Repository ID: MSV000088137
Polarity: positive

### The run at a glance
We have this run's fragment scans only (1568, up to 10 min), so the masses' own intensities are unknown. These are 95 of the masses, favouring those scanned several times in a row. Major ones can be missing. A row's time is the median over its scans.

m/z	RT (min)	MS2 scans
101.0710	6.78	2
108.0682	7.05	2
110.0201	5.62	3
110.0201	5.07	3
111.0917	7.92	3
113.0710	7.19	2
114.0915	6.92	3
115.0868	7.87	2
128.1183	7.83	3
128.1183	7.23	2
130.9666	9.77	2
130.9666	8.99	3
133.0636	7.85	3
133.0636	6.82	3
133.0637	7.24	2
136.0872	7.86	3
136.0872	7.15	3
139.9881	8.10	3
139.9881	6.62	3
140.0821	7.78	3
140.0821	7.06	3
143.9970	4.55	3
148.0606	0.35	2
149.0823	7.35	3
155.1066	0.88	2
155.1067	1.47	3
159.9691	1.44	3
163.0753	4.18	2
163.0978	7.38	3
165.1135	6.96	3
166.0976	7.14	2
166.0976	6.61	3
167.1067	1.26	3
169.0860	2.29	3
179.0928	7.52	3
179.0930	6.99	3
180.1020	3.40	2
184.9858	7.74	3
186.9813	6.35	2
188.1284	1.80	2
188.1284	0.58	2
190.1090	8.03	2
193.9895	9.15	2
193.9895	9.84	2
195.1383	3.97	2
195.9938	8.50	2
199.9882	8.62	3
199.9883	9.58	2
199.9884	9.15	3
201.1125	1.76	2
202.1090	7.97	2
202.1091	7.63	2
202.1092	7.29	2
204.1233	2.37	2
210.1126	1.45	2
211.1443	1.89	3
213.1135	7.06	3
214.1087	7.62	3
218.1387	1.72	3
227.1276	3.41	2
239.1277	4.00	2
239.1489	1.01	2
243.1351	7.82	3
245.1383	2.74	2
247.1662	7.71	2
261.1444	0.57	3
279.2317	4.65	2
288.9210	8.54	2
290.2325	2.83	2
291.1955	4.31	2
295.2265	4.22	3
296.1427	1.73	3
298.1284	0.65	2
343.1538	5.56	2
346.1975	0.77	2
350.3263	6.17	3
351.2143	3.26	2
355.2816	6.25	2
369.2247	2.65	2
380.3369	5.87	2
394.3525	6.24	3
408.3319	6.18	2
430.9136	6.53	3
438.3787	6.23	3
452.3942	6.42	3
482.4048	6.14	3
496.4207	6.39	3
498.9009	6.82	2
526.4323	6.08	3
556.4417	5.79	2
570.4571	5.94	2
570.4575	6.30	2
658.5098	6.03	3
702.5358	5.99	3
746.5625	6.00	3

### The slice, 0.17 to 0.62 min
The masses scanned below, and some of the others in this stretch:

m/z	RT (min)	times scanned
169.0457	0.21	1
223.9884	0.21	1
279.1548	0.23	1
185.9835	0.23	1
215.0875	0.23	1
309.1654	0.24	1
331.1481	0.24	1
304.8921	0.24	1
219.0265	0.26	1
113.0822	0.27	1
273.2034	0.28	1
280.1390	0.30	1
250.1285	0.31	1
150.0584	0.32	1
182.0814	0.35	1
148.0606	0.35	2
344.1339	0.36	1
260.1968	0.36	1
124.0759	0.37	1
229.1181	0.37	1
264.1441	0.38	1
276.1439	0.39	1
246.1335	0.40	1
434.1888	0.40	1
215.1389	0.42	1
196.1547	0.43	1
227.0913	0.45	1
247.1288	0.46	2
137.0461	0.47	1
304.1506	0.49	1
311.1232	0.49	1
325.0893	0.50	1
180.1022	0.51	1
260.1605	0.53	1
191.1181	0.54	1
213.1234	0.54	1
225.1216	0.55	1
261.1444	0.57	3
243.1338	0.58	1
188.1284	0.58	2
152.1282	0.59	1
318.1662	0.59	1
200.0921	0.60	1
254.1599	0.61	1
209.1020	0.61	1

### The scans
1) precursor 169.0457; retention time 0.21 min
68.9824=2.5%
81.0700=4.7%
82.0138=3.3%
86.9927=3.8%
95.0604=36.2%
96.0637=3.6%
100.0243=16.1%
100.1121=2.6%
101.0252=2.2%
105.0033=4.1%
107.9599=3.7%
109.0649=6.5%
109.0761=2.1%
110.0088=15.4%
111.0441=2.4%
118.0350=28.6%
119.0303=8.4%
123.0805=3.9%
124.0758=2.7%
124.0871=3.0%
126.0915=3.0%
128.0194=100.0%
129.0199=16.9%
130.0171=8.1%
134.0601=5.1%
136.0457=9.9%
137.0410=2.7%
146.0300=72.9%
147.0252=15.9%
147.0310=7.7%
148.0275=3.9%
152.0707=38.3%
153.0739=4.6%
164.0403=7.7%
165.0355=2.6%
Reads as magnesium adduct ion (MgC5H9N2O3+). A better scan would help confirm this. Confidence 0.91.

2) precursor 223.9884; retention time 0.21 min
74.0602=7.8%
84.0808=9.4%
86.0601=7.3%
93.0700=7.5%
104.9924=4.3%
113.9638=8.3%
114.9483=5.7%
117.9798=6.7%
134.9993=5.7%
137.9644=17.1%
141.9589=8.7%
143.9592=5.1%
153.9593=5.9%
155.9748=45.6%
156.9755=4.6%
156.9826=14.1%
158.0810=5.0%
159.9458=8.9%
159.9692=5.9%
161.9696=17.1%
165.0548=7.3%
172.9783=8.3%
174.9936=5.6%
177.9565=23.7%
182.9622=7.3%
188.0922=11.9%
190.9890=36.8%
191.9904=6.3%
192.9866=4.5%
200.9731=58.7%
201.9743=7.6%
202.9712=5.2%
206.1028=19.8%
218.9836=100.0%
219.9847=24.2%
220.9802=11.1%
Likely inorganic or metal-containing ion. Confidence 0.80.

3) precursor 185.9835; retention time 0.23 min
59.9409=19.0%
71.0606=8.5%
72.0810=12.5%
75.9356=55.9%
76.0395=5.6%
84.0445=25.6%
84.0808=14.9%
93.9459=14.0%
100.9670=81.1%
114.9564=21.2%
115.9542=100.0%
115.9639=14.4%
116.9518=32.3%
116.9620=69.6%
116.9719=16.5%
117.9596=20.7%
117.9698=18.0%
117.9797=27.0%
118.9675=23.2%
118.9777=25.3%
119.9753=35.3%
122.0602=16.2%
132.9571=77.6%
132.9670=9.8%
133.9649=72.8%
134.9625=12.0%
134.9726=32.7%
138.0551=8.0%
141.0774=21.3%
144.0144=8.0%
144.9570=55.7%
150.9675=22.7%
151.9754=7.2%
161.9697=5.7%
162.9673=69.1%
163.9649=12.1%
Likely inorganic or metal-containing ion. Confidence 0.80.

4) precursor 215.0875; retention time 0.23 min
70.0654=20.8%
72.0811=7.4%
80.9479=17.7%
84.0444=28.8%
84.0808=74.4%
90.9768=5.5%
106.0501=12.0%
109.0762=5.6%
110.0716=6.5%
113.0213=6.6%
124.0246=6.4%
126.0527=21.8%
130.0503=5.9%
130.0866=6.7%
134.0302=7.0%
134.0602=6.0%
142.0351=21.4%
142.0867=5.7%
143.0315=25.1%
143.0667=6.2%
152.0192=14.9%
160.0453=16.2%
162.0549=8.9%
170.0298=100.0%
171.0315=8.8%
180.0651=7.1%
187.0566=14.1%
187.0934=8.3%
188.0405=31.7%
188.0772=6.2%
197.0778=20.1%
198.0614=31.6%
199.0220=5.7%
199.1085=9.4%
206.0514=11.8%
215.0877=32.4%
Neutral losses: NH3 to 198.0614, H2O to 197.0778, C2H4 to 187.0566, C2H7N to 170.0298. By mass alone: 106.0501 C3H8NO3+.

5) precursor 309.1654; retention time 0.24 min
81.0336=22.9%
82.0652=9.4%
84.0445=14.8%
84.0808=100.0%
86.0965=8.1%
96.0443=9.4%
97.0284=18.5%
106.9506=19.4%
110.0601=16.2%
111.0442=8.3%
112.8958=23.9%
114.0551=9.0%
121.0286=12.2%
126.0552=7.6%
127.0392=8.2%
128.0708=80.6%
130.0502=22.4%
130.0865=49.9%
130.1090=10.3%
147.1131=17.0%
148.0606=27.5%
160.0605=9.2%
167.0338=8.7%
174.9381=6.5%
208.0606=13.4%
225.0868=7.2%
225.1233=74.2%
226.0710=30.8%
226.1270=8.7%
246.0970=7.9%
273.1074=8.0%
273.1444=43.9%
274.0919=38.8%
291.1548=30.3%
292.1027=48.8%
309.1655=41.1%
[M+H]+ of C12H24N2O7, probably fructosyl-lysine, NC(CCCCNCC(=O)C(O)C(O)C(O)CO)C(=O)O. Confidence 0.75. Class: Carboxylic acids and derivatives.
Peak assignments:
  309.1655 C12H25N2O7+ precursor
  291.1548 C12H23N2O6+
  273.1444 C12H21N2O5+
  246.0970 C10H16NO6+
  225.1233 C11H17N2O3+
  225.0868 C10H13N2O4+
  167.0338 C8H7O4+
  160.0605 C6H10NO4+
  148.0606 C5H10NO4+
  147.1131 C6H15N2O2+ (piece *NCCCCC(N)C(=O)O)
  130.0865 C6H12NO2+ (piece *CCCCC(N)C(=O)O)
  130.0502 C5H8NO3+
  128.0708 C6H10NO2+
  127.0392 C6H7O3+
  126.0552 C6H8NO2+
  121.0286 C7H5O2+
  114.0551 C5H8NO2+
  111.0442 C6H7O2+
  110.0601 C6H8NO+
  97.0284 C5H5O2+
  96.0443 C5H6NO+
  86.0965 C5H12N+
  84.0808 C5H10N+
  84.0445 C4H6NO+
  82.0652 C5H8N+
  81.0336 C5H5O+
Chance of each structure for C12H24N2O7 [M+H]+:
  fructosyl-lysine, NC(CCCCNCC(=O)C(O)C(O)C(O)CO)C(=O)O: 0.75
  something else: 0.25

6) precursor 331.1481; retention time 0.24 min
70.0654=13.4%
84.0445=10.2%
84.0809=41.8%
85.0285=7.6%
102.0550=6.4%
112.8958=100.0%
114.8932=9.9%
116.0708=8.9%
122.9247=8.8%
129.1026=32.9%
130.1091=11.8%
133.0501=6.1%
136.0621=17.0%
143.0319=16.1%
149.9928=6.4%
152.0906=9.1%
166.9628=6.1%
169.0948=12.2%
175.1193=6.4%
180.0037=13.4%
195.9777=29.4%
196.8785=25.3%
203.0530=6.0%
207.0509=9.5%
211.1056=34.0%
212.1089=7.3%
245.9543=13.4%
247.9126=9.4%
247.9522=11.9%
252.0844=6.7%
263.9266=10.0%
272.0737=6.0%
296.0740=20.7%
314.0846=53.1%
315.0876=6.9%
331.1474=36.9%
Appears at about the same time as scan 5, and together they fit one molecule, C12H24N2O7, as [M+H]+ there and [M+Na]+ here. That would make the ion C12H24N2NaO7+.

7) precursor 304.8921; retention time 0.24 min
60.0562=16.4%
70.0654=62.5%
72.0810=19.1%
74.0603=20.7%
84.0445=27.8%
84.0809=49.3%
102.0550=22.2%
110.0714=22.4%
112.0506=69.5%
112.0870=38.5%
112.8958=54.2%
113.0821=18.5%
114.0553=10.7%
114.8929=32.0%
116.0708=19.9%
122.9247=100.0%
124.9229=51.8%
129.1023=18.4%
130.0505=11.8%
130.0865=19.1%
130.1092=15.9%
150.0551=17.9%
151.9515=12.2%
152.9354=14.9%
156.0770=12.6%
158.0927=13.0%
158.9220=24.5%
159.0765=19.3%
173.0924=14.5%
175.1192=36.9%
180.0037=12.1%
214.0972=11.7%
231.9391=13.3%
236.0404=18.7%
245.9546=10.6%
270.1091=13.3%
Likely inorganic or metal-containing ion. A better scan would help confirm this. Confidence 0.78.

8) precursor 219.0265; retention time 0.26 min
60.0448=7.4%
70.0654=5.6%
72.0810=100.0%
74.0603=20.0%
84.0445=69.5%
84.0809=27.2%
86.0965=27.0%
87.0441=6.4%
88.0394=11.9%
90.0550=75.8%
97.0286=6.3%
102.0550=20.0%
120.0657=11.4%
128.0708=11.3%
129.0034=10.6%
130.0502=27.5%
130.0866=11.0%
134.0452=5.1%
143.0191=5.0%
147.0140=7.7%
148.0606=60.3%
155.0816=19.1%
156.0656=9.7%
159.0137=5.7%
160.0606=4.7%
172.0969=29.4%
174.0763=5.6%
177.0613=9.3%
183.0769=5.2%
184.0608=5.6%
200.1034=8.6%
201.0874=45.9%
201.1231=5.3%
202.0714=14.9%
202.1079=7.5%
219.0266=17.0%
By mass alone: 130.0502 C5H8NO3+, 102.0550 C4H8NO2+, 97.0286 C5H5O2+, 90.0550 C3H8NO2+, 88.0394 C3H6NO2+, 84.0445 C4H6NO+, 74.0603 C3H8NO+, 70.0654 C4H8N+, 60.0448 C2H6NO+.

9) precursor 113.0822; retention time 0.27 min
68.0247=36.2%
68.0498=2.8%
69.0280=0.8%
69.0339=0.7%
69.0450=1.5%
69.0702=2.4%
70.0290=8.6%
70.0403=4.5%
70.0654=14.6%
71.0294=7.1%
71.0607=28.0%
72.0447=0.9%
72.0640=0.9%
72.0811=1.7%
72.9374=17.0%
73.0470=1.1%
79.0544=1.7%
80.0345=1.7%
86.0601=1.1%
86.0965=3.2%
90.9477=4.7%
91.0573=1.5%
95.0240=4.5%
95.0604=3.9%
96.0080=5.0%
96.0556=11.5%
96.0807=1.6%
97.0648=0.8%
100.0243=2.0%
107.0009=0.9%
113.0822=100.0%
Ion C4H9N4+, likely [M+H]+ of C4H8N4; structure open. A better scan would help confirm this. Confidence 0.86.
Peak assignments:
  113.0822 C4H9N4+ precursor
  96.0556 C4H6N3+
  71.0607 C3H7N2+
  69.0450 C3H5N2+

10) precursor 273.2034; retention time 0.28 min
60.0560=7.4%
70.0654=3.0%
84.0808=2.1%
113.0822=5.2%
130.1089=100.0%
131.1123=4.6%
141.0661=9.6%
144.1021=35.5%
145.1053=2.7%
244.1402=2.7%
Ion formula probably C11H25N6O2+. This ion alone may not settle the call. Confidence 0.53.
Peak assignments:
  144.1021 C7H14NO2+
  141.0661 C6H9N2O2+
  113.0822 C4H9N4+

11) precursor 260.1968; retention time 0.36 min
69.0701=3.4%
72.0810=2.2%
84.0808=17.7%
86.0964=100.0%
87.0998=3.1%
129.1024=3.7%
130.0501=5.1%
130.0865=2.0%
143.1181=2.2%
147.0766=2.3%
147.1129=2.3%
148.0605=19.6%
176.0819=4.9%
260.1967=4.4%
Ion C12H26N3O3+, likely [M+H]+ of C12H25N3O3; structure open. Confidence 0.99.
Peak assignments:
  260.1967 C12H26N3O3+ precursor
  130.0501 C5H8NO3+
  86.0964 C5H12N+
  84.0808 C5H10N+
Chance of each structure for C12H25N3O3 [M+H]+:
  isoleucyl-lysine, CCC(C)C(N)C(=O)NC(CCCCN)C(=O)O: 0.17
  leucyllysine, CC(C)CC(N)C(=O)NC(CCCCN)C(=O)O: 0.10
  H-Lys-Leu-OH, CC(C)CC(NC(=O)C(N)CCCCN)C(=O)O: 0.04
  Lysyl-Isoleucine, CCC(C)C(NC(=O)C(N)CCCCN)C(=O)O: 0.04
  something else: 0.65

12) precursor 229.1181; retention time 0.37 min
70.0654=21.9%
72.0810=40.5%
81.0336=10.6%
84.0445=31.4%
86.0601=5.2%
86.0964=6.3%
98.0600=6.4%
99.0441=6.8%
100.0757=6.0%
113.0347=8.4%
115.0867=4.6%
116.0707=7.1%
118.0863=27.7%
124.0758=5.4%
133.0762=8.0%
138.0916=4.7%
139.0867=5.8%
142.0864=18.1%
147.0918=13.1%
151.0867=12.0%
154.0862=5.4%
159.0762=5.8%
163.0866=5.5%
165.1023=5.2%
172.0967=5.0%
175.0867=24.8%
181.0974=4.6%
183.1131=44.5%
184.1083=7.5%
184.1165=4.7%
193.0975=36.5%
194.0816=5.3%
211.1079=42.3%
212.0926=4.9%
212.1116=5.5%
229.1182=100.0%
The ion is C10H17N2O4+. Confidence 0.99.
Peak assignments:
  229.1182 C10H17N2O4+ precursor
  212.0926 C10H14NO4+
  211.1079 C10H15N2O3+
  194.0816 C10H12NO3+
  193.0975 C10H13N2O2+
  183.1131 C9H15N2O2+
  181.0974 C9H13N2O2+
  175.0867 C10H11N2O+
  172.0967 C8H14NO3+
  165.1023 C9H13N2O+
  163.0866 C9H11N2O+
  159.0762 C6H11N2O3+
  154.0862 C8H12NO2+
  151.0867 C8H11N2O+
  147.0918 C9H11N2+
  142.0864 C7H12NO2+
  139.0867 C7H11N2O+
  138.0916 C8H12NO+
  133.0762 C8H9N2+
  124.0758 C7H10NO+
  118.0863 C5H12NO2+
  116.0707 C5H10NO2+
  115.0867 C5H11N2O+
  113.0347 C4H5N2O2+
  100.0757 C5H10NO+
  99.0441 C5H7O2+
  98.0600 C5H8NO+
  86.0964 C5H12N+
  86.0601 C4H8NO+
  84.0445 C4H6NO+
  81.0336 C5H5O+
  72.0810 C4H10N+
  70.0654 C4H8N+

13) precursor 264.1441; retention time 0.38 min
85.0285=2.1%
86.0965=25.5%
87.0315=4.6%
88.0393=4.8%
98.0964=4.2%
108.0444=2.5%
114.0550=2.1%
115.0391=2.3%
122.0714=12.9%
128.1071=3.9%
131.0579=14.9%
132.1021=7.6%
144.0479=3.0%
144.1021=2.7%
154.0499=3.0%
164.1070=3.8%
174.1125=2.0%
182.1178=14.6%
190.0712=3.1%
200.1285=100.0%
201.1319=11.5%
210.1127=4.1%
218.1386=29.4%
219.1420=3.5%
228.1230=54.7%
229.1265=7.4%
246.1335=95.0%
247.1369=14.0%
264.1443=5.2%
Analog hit: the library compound | CC(C)CC(NC(C=O)C(O)C(O)C(O)CO)C(=O)O | [M+H]+ | delta -30.0106 | -CH2O. Formula C11H21NO6, [M+H]+. The scaffold is a hypothesis.
Peak assignments:
  264.1443 C11H22NO6+ precursor
  246.1335 C11H20NO5+
  228.1230 C11H18NO4+
  218.1386 C10H20NO4+
  210.1127 C11H16NO3+
  200.1285 C10H18NO3+
  190.0712 C7H12NO5+
  182.1178 C10H16NO2+
  174.1125 C8H16NO3+
  164.1070 C10H14NO+
  144.1021 C7H14NO2+
  132.1021 C6H14NO2+
  128.1071 C7H14NO+
  114.0550 C5H8NO2+
  98.0964 C6H12N+
  88.0393 C3H6NO2+
  86.0965 C5H12N+
  85.0285 C4H5O2+

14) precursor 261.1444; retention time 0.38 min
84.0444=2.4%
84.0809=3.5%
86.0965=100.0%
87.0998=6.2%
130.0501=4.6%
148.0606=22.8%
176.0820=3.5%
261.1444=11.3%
[M+H]+, C11H20N2O5, CC(C)CC(N)C(=O)NC(CCC(=O)O)C(=O)O, Leu-Glu [level 2] Alternative with the same formula: Isoleucylglutamate (CCC(C)C(N)C(=O)NC(CCC(=O)O)C(=O)O).
Peak assignments:
  261.1444 C11H21N2O5+ precursor
  148.0606 C5H10NO4+
  130.0501 C5H8NO3+
  86.0965 C5H12N+
  84.0809 C5H10N+
  84.0444 C4H6NO+

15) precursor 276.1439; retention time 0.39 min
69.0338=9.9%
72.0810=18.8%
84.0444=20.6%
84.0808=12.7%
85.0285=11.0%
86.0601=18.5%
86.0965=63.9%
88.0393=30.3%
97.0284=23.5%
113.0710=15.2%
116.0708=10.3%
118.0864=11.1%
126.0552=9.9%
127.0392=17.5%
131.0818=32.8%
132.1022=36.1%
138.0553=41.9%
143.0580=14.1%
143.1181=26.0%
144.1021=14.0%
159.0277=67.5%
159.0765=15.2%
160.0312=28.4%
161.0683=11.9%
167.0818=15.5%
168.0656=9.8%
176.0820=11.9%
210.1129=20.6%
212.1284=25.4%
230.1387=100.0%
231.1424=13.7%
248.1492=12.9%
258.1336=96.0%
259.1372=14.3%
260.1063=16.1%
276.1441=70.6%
The ion is C12H22NO6+. Confidence 0.98.
Peak assignments:
  276.1441 C12H22NO6+ precursor
  258.1336 C12H20NO5+
  248.1492 C11H22NO5+
  230.1387 C11H20NO4+
  212.1284 C11H18NO3+
  210.1129 C11H16NO3+
  144.1021 C7H14NO2+
  138.0553 C7H8NO2+
  132.1022 C6H14NO2+
  127.0392 C6H7O3+
  126.0552 C6H8NO2+
  118.0864 C5H12NO2+
  116.0708 C5H10NO2+
  97.0284 C5H5O2+
  88.0393 C3H6NO2+
  86.0965 C5H12N+
  86.0601 C4H8NO+
  85.0285 C4H5O2+
  84.0808 C5H10N+
  84.0444 C4H6NO+
  72.0810 C4H10N+
  69.0338 C4H5O+

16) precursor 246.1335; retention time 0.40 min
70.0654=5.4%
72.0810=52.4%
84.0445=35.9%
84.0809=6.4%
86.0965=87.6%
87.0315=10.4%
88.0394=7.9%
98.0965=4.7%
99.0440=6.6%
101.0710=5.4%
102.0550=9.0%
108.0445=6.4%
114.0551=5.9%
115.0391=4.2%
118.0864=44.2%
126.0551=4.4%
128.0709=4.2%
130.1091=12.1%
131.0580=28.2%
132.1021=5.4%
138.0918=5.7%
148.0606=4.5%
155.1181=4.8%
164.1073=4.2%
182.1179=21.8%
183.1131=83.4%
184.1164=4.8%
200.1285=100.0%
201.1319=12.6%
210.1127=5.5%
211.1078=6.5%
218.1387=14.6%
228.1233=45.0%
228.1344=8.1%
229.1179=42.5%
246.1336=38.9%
Appears at about the same time as scan 13, and the two masses fit one molecule, C11H21NO6, as [M+H]+ there and [M+H-H2O]+ here. So this ion is probably C11H20NO5+.
Peak assignments:
  246.1336 C11H20NO5+ precursor
  228.1233 C11H18NO4+
  218.1387 C10H20NO4+
  210.1127 C11H16NO3+
  200.1285 C10H18NO3+
  182.1179 C10H16NO2+
  164.1073 C10H14NO+
  148.0606 C5H10NO4+
  138.0918 C8H12NO+
  132.1021 C6H14NO2+
  128.0709 C6H10NO2+
  126.0551 C6H8NO2+
  118.0864 C5H12NO2+
  115.0391 C5H7O3+
  114.0551 C5H8NO2+
  108.0445 C6H6NO+
  102.0550 C4H8NO2+
  99.0440 C5H7O2+
  98.0965 C6H12N+
  88.0394 C3H6NO2+
  86.0965 C5H12N+
  84.0809 C5H10N+
  84.0445 C4H6NO+
  72.0810 C4H10N+
  70.0654 C4H8N+

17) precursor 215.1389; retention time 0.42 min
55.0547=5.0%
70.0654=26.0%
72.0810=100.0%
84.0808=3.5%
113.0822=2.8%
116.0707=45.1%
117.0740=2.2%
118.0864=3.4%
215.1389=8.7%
Level 2: Valylproline | C10H18N2O3 | [M+H]+ | CC(C)C(N)C(=O)N1CCCC1C(=O)O.
Peak assignments:
  215.1389 C10H19N2O3+ precursor
  118.0864 C5H12NO2+
  116.0707 C5H10NO2+ (piece *N1CCCC1C(=O)O)
  84.0808 C5H10N+
  72.0810 C4H10N+ valine immonium
  70.0654 C4H8N+ pyrrolinium (proline/pyrrolidine immonium)
  55.0547 C4H7+

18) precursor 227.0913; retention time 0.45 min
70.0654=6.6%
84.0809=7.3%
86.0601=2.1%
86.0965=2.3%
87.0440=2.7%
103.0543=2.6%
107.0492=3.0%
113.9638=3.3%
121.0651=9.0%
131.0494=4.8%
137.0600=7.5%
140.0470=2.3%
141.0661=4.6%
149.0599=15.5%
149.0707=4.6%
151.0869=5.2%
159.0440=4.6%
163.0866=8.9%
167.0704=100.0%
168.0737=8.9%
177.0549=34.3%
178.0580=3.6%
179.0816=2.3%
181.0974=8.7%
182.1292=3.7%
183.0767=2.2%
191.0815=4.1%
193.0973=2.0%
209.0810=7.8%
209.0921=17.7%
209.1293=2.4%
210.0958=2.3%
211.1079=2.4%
Ion C11H15O5+, likely [M+H]+ of C11H14O5; structure open. Confidence 0.92.
Peak assignments:
  209.0810 C11H13O4+
  177.0549 C10H9O3+
  167.0704 C9H11O3+
  159.0440 C10H7O2+
  149.0599 C9H9O2+
  137.0600 C8H9O2+
  131.0494 C9H7O+
  121.0651 C8H9O+

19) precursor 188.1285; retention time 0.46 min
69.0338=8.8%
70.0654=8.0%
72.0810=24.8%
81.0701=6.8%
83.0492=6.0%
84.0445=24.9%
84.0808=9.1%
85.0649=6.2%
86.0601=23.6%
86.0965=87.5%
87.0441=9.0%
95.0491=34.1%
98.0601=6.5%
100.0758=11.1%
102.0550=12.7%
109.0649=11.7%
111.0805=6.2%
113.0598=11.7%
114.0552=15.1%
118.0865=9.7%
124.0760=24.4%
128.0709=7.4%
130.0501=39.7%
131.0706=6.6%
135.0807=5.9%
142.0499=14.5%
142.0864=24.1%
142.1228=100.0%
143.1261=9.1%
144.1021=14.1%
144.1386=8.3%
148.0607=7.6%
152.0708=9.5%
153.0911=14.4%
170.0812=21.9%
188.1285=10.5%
Ion C9H18NO3+, likely [M+H]+ of C9H17NO3; structure open. Confidence 0.84.
Peak assignments:
  188.1285 C9H18NO3+ precursor
  153.0911 C9H13O2+
  144.1386 C8H18NO+
  144.1021 C7H14NO2+
  142.1228 C8H16NO+
  142.0864 C7H12NO2+
  135.0807 C9H11O+
  131.0706 C6H11O3+
  130.0501 C5H8NO3+
  128.0709 C6H10NO2+
  124.0760 C7H10NO+
  118.0865 C5H12NO2+
  114.0552 C5H8NO2+
  113.0598 C6H9O2+
  111.0805 C7H11O+
  109.0649 C7H9O+
  102.0550 C4H8NO2+
  100.0758 C5H10NO+
  98.0601 C5H8NO+
  95.0491 C6H7O+
  87.0441 C4H7O2+
  86.0965 C5H12N+
  86.0601 C4H8NO+
  85.0649 C5H9O+
  84.0808 C5H10N+
  84.0445 C4H6NO+
  83.0492 C5H7O+
  81.0701 C6H9+
  72.0810 C4H10N+
  70.0654 C4H8N+
  69.0338 C4H5O+

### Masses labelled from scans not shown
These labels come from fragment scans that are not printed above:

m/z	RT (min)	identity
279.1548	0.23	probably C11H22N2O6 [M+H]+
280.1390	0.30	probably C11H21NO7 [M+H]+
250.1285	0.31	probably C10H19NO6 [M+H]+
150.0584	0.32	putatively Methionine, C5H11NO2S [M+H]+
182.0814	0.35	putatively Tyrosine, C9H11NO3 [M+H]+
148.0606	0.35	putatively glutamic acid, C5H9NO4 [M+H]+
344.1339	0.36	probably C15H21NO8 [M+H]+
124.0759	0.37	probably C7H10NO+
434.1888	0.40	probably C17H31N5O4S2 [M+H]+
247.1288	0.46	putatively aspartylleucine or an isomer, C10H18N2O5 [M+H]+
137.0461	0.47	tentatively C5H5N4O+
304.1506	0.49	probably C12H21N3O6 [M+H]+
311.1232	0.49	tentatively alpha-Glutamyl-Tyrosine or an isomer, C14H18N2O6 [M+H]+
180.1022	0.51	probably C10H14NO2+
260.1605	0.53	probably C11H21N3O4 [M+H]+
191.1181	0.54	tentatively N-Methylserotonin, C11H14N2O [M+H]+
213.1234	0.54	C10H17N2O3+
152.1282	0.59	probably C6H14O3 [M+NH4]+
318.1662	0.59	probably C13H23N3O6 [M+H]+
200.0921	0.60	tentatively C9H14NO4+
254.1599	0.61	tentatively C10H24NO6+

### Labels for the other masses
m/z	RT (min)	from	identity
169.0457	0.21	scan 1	probably a magnesium adduct ion
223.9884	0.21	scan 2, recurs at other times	probably an inorganic or metal-containing ion (perhaps background, or a peak's tail)
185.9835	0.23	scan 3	probably an inorganic or metal-containing ion
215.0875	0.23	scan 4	unknown
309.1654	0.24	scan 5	likely fructosyl-lysine, C12H24N2O7 [M+H]+
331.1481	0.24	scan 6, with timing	probably [M+Na]+ of the molecule that gives 309.1654 (likely fructosyl-lysine)
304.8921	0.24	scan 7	probably an inorganic or metal-containing ion
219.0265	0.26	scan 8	unknown
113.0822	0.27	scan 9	probably C4H8N4 [M+H]+
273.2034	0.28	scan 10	tentatively C11H25N6O2+
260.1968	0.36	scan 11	probably C12H25N3O3 [M+H]+
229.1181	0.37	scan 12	C10H17N2O4+
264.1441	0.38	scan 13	probably C11H21NO6 [M+H]+
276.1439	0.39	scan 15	C12H22NO6+
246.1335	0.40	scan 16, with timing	probably [M+H-H2O]+ of the molecule that gives 264.1441 (C11H21NO6)
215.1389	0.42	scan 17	putatively Valylproline, C10H18N2O3 [M+H]+
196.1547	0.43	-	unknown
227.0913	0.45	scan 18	probably C11H14O5 [M+H]+
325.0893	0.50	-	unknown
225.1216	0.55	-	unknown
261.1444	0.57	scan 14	putatively Leu-Glu or an isomer, C11H20N2O5 [M+H]+
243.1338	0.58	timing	probably [M+H-NH3]+ of the molecule that gives 260.1605 (C11H21N3O4)
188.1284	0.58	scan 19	probably C9H17NO3 [M+H]+
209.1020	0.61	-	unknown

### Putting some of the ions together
- At 0.24 min, 2 masses probably come from one molecule, likely fructosyl-lysine (C12H24N2O7): 309.1654 [M+H]+ and 331.1481 [M+Na]+.
- At 0.38 min, 2 masses probably come from one molecule, C11H21NO6: 264.1441 [M+H]+ and 246.1335 [M+H-H2O]+.
- At 0.53 min, 2 masses probably come from one molecule, C11H21N3O4: 260.1605 [M+H]+ and 243.1338 [M+H-NH3]+.